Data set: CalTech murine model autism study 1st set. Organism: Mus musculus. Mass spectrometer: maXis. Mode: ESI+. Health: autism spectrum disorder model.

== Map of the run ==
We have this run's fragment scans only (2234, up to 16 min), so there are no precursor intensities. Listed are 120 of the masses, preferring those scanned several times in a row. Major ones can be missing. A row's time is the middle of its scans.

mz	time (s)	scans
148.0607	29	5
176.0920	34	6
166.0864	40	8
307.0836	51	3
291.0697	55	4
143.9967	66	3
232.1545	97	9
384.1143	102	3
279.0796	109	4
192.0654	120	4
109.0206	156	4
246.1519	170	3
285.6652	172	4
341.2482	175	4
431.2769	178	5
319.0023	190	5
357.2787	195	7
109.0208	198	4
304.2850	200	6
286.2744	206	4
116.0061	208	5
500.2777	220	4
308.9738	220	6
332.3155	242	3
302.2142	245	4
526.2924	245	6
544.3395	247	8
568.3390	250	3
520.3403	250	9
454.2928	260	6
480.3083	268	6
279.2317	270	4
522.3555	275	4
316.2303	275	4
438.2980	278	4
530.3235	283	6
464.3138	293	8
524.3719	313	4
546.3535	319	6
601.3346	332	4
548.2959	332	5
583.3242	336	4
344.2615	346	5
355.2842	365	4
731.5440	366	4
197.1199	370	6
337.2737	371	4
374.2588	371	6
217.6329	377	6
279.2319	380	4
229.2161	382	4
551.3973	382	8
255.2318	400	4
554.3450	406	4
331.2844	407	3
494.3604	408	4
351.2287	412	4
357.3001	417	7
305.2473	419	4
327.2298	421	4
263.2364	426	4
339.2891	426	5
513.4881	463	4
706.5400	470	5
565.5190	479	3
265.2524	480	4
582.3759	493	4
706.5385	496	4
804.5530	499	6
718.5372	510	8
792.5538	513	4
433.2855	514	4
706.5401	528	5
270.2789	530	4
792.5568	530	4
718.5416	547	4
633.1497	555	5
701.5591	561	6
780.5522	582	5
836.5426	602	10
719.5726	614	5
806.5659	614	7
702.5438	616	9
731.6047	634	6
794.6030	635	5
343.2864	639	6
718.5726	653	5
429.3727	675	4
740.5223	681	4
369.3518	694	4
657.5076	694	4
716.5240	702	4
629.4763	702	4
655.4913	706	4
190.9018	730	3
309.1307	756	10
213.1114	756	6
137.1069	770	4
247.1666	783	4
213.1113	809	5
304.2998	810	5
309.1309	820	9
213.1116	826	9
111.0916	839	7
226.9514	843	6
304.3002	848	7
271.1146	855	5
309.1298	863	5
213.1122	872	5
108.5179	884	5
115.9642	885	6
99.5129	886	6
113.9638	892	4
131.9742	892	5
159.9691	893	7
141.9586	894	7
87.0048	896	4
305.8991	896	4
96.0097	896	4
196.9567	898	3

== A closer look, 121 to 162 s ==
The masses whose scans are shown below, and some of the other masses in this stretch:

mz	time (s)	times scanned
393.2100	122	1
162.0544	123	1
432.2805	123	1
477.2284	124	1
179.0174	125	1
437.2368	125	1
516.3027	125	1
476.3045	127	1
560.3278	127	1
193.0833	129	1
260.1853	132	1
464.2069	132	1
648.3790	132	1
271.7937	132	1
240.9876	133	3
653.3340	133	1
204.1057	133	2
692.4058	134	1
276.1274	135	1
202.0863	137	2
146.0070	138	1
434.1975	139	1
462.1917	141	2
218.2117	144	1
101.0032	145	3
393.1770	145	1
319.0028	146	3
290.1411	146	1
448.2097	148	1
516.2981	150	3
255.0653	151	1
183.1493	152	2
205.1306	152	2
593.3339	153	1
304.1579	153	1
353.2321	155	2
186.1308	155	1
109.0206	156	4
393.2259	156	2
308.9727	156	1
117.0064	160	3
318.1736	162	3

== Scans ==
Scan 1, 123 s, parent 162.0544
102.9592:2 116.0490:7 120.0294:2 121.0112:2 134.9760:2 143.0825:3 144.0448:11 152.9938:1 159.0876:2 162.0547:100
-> [M+H]+ of C9H7NO2; best candidate, uncertain: 2,8-Quinolinediol, O=c1ccc2cccc(O)c2[nH]1. Confidence 0.56.
Fragment ions:
  116.0490: C8H6N+ (loss of CH2O2)
  144.0448: C9H6NO+ (loss of H2O)
  162.0547: C9H8NO2+ precursor
Structure candidates for C9H7NO2 [M+H]+, most likely first:
  2,8-Quinolinediol, O=c1ccc2cccc(O)c2[nH]1: 56%
  5-hydroxy-1H-quinolin-2-one, O=c1ccc2c(O)cccc2[nH]1: 3%
  3-hydroxy-1H-quinolin-2-one, O=c1[nH]c2ccccc2cc1O: 3%
  none of these: 38%

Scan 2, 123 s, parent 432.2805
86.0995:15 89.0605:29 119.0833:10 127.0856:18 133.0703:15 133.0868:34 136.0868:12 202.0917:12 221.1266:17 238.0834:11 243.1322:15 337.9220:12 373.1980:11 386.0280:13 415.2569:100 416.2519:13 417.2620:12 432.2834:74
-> Best ion formula, uncertain: C18H42NO10+. The call may need more than this one scan.

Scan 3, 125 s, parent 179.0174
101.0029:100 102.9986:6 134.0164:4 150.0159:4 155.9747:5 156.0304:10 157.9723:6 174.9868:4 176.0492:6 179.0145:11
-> Best ion formula, uncertain: C4H12NaO2S2+. This scan alone may not settle the call. Confidence 0.70.
Fragment ions:
  101.0029: C2H6NaOS+ (loss of C2H6OS)

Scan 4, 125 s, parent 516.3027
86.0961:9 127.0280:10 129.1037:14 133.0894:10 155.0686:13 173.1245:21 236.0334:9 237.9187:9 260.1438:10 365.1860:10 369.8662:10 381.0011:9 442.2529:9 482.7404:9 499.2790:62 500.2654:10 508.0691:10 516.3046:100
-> Losses from the precursor: NH3 to 499.2790. By mass alone: 86.0961 C5H12N+. No formula scored well. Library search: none.

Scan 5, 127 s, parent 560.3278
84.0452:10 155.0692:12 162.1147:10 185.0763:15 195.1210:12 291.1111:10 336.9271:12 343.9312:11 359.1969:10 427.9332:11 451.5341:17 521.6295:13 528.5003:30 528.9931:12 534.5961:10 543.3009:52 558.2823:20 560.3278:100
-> Losses from the precursor: NH3 to 543.3009. By mass alone: 84.0452 C4H6NO+. No formula scored well. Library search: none.

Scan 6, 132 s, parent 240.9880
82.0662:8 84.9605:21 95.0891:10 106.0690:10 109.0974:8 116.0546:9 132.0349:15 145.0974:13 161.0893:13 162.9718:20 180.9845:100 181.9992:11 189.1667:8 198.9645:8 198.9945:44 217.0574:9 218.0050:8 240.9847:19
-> No formula scored well. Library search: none.

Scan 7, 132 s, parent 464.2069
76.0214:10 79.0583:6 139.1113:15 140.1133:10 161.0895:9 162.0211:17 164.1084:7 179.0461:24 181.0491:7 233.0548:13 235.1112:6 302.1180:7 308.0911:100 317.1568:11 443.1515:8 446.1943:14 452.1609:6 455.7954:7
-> Tentatively 4-hydroxynonenal glutathione, CCCCCC(O)C(CC=O)SCC(NC(=O)CCC(N)C(=O)O)C(=O)NCC(=O)O or a related isomer (C19H33N3O8S, [M+H]+). Confidence 0.56. Likely class: Carboxylic acids and derivatives.
Fragment ions:
  76.0214: C2H6NS+
  139.1113: C9H15O+
  179.0461: C8H7N2O3+
  233.0548: C11H9N2O4+
  302.1180: C12H20N3O4S+
  308.0911: C10H18N3O6S+
  446.1943: C19H32N3O7S+ (loss of H2O)
Structure candidates for C19H33N3O8S [M+H]+, most likely first:
  4-hydroxynonenal glutathione, CCCCCC(O)C(CC=O)SCC(NC(=O)CCC(N)C(=O)O)C(=O)NCC(=O)O: 23%
  GSHNA, CCCCCC1OC(O)CC1SCC(NC(=O)CCC(N)C(=O)O)C(=O)NCC(=O)O: 20%
  none of these: 57%

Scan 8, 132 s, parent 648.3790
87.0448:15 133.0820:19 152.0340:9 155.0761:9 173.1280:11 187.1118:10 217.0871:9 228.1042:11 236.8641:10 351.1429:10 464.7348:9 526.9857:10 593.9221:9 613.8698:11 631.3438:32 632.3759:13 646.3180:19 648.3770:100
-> By mass alone: 87.0448 C4H7O2+. No formula scored well. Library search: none.

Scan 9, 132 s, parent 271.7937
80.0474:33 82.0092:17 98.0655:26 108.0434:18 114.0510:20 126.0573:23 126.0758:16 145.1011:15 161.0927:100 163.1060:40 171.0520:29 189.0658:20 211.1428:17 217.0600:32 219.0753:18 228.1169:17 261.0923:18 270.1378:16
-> No formula scored well. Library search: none.

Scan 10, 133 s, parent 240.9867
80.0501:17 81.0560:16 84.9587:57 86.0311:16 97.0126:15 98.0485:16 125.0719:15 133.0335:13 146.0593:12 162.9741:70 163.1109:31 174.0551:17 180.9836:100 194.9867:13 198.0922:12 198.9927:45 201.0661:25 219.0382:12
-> No formula scored well. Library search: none.

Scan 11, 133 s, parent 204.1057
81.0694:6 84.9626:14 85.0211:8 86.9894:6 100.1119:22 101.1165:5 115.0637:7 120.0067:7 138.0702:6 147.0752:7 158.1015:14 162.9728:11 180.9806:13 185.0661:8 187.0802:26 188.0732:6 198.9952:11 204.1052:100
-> Best ion formula, uncertain: C9H18NO2S+. The call may need more than this one scan.

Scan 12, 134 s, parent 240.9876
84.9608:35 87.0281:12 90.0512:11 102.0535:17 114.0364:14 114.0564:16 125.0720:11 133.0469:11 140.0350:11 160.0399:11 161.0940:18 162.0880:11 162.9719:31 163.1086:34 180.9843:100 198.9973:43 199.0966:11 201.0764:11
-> No formula scored well. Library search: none.

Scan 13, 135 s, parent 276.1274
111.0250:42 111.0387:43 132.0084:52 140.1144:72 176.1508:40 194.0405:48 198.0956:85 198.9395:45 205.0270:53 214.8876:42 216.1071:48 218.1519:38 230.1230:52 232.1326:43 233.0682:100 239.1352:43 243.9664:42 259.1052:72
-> Losses from the precursor: CH2O2 to 230.1230, C2H4O2 to 216.1071. No formula scored well. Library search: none.

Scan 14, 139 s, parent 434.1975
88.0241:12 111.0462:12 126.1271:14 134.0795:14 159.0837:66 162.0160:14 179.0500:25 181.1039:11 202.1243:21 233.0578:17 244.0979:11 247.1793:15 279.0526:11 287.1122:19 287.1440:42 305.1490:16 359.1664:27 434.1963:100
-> Losses from the precursor: C2H5NO2 to 359.1664. By mass alone: 126.1271 C8H16N+. No formula scored well. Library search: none.

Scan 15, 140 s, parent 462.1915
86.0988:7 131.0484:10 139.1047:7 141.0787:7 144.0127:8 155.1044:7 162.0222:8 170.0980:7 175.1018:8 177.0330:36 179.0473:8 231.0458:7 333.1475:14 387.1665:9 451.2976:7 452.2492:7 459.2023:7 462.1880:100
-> Best ion formula, uncertain: C19H32N3O8S+. This scan alone may not settle the call. Confidence 0.64.
Fragment ions:
  162.0222: C5H8NO3S+
  333.1475: C14H25N2O5S+
  462.1880: C19H32N3O8S+ precursor

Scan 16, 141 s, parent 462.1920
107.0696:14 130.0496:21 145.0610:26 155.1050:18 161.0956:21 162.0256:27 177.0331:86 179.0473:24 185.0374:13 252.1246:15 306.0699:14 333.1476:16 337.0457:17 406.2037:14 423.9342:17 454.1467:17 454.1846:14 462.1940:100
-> By mass alone: 145.0610 C5H9N2O3+, 130.0496 C5H8NO3+, 107.0696 C4H11O3+. No formula scored well. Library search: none.

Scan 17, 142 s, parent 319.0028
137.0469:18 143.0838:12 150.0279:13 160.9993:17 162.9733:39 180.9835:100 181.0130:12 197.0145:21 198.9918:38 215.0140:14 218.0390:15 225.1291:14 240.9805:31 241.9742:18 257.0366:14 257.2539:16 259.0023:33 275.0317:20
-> Best ion formula, uncertain: C10H9N4NaO3PS+. Confidence 0.55.
Fragment ions:
  197.0145: C9H6N2NaS+
  275.0317: C9H9N4NaO3P+ (loss of CS)

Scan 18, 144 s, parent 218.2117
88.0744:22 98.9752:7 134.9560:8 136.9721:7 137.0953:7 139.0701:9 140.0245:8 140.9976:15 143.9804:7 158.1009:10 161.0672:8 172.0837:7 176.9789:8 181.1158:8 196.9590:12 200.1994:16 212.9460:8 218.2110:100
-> Best ion formula, uncertain: C12H28NO2+. This scan alone may not settle the call.

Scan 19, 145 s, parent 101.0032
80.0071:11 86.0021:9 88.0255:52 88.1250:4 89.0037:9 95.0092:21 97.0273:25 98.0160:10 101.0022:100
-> Best ion formula, uncertain: C2H6NaOS+. Possibly formed in the source.

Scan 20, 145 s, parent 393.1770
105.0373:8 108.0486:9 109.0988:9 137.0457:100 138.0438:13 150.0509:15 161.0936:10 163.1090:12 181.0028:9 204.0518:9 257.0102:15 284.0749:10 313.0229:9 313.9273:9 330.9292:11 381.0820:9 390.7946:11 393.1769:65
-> No formula scored well. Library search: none.

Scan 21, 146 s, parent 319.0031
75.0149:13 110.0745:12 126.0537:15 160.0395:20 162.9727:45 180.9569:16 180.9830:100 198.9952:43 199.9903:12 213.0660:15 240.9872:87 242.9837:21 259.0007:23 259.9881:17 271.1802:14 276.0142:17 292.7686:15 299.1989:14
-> No formula scored well. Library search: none.

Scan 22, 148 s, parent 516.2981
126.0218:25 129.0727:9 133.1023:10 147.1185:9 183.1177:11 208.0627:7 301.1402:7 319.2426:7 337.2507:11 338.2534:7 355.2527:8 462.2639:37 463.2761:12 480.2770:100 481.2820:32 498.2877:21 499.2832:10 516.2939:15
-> Ion C26H46NO7S+, likely [M+H]+ of C26H45NO7S; structure open. Confidence 0.80. Likely class: Steroids and steroid derivatives.
Fragment ions:
  126.0218: C2H8NO3S+
  129.0727: C7H13S+
  133.1023: C10H13+
  183.1177: C14H15+
  319.2426: C24H31+
  463.2761: C26H41NO4S+•
  480.2770: C26H42NO5S+ (loss of 2 H2O)
  498.2877: C26H44NO6S+ (loss of H2O)
  516.2939: C26H46NO7S+ precursor
Structure candidates for C26H45NO7S [M+H]+, most likely first:
  taurohyocholic acid, CC(CCC(=O)NCCS(=O)(=O)O)C1CCC2C3C(O)C(O)C4CC(O)CCC4(C)C3CCC12C: 23%
  CC(CCC(=O)NCCS(=O)(=O)O)C1CCC2C3(O)CCC4CC(O)CCC4(C)C3CC(O)C12C: 9%
  CC1CC(O)CC2CC(O)C3C(CC(O)C4(C)C(C(C)CCC(=O)NCCS(=O)(=O)O)CCC34)C12: 6%
  CC(CCC(=O)NCCS(=O)(=O)O)C1CCC2C3C(O)CC4CC(O)CCC4(C)C3(O)CCC12C: 3%
  none of these: 59%

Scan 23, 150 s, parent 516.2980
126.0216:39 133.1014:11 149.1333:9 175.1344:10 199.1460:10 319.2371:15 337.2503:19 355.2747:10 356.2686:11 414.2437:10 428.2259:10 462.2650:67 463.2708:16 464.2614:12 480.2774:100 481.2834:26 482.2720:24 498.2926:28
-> The ion is C26H46NO7S+. Confidence 0.99. Likely class: Steroids and steroid derivatives.
Fragment ions:
  126.0216: C2H8NO3S+
  133.1014: C10H13+
  149.1333: C11H17+
  414.2437: C22H38O5S+•
  428.2259: C25H34NO3S+
  464.2614: C26H40O5S+•
  480.2774: C26H42NO5S+ (loss of 2 H2O)
  482.2720: C26H42O6S+•
Structure candidates for C26H45NO7S [M+H]+, most likely first:
  taurohyocholic acid, CC(CCC(=O)NCCS(=O)(=O)O)C1CCC2C3C(O)C(O)C4CC(O)CCC4(C)C3CCC12C: 15%
  CC(CCC(=O)NCCS(=O)(=O)O)C1CCC2C3(O)CCC4CC(O)CCC4(C)C3CC(O)C12C: 5%
  none of these: 80%

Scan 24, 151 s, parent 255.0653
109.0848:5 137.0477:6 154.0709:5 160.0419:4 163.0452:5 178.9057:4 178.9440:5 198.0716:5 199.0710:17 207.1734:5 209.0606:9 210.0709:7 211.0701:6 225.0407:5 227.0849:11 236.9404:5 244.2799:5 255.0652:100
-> Best ion formula, uncertain: C15H11O4+.

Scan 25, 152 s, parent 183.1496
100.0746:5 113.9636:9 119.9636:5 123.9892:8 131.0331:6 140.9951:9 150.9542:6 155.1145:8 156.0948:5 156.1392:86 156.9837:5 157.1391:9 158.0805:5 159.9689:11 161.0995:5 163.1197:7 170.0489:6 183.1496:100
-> Ion C10H19N2O+, likely [M+H]+ of C10H18N2O; structure open. This scan alone may not settle the call. Confidence 0.92.
Fragment ions:
  156.1392: C9H18NO+ (loss of HCN)
  183.1496: C10H19N2O+ precursor

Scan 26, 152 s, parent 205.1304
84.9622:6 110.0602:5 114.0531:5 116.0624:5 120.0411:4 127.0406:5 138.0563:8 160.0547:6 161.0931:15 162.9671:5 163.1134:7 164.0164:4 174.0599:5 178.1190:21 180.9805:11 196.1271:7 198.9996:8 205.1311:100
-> Appears at about the same time as scan 25, and the two masses fit one molecule, C10H18N2O, as [M+H]+ there and [M+Na]+ here. The ion is then C10H18N2NaO+.

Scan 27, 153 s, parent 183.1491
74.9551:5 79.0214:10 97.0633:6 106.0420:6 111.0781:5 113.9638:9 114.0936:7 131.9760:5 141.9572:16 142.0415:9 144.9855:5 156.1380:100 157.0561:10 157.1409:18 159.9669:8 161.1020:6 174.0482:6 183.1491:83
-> Best ion formula, uncertain: C10H19N2O+. Confidence 0.55.
Fragment ions:
  156.1380: C9H18NO+ (loss of HCN)
  183.1491: C10H19N2O+ precursor

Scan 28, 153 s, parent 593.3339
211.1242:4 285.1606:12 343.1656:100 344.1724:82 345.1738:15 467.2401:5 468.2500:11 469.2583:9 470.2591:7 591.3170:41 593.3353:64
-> Ion C33H45N4O6+, likely [M+H]+ of C33H44N4O6; structure open. Confidence 0.85. Likely class: Tetrapyrroles and derivatives.
Fragment ions:
  211.1242: C14H15N2+
  285.1606: C17H21N2O2+
  343.1656: C19H23N2O4+
  344.1724: C19H24N2O4+•
  468.2500: C26H34N3O5+
  469.2583: C28H37O6+
  593.3353: C33H45N4O6+ precursor
Structure candidates for C33H44N4O6 [M+H]+, most likely first:
  CCC1=C(C)C(=O)NC1CC1=NC(=Cc2[nH]c(CC3NC(=O)C(CC)C3C)c(C)c2CCC(=O)O)C(CCC(=O)O)=C1C (in silico): 12%
  CCC=C(C)C(Cc1[nH]c(C=C2N=C(CC3NC(=O)C(C)=C3CC)C(C)=C2CCC(=O)O)c(CCC(=O)O)c1C)NC=O: 4%
  none of these: 84%

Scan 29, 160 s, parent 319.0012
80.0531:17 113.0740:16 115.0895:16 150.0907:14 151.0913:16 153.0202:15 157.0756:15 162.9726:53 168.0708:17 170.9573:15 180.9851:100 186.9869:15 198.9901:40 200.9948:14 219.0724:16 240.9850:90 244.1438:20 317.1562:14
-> No formula scored well. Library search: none.

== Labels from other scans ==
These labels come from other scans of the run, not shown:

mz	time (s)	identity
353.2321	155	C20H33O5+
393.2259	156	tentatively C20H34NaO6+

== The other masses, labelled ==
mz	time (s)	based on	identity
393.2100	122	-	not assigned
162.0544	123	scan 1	tentatively 2,8-Quinolinediol, C9H7NO2 [M+H]+
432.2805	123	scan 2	tentatively C18H42NO10+, in a PEG-type series, so probably a contaminant
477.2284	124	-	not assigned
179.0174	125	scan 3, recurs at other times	tentatively C4H12NaO2S2+ (perhaps background, or a peak's tail)
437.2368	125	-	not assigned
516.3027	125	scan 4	not assigned
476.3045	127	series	probably a PEG-type polymer or detergent, one of a series with steps of C2H4O
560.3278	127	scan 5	not assigned
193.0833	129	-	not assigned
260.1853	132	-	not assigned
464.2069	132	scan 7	tentatively 4-hydroxynonenal glutathione or an isomer, C19H33N3O8S [M+H]+
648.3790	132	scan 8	not assigned
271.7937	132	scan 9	not assigned
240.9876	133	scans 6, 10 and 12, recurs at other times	not assigned (perhaps background, or a peak's tail)
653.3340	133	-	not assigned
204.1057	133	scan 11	tentatively C9H18NO2S+
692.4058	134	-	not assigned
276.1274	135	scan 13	not assigned
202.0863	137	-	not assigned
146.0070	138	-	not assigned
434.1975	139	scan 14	not assigned
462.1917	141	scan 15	tentatively C19H32N3O8S+
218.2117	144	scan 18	tentatively C12H28NO2+
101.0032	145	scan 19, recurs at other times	tentatively C2H6NaOS+ (perhaps background, or a peak's tail)
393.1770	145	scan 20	not assigned
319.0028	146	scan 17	tentatively C10H9N4NaO3PS+
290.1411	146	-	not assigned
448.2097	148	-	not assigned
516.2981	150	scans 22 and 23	probably C26H45NO7S [M+H]+
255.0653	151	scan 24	tentatively C15H11O4+
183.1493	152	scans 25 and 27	probably C10H18N2O [M+H]+
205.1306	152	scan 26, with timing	probably [M+Na]+ of the molecule that gives 183.1493 (C10H18N2O)
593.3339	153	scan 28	probably C33H44N4O6 [M+H]+
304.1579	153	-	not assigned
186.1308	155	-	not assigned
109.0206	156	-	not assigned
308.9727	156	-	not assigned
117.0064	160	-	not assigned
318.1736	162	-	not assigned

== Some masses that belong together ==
- At 152 s, 2 masses probably come from one molecule, C10H18N2O: 183.1493 [M+H]+ and 205.1306 [M+Na]+.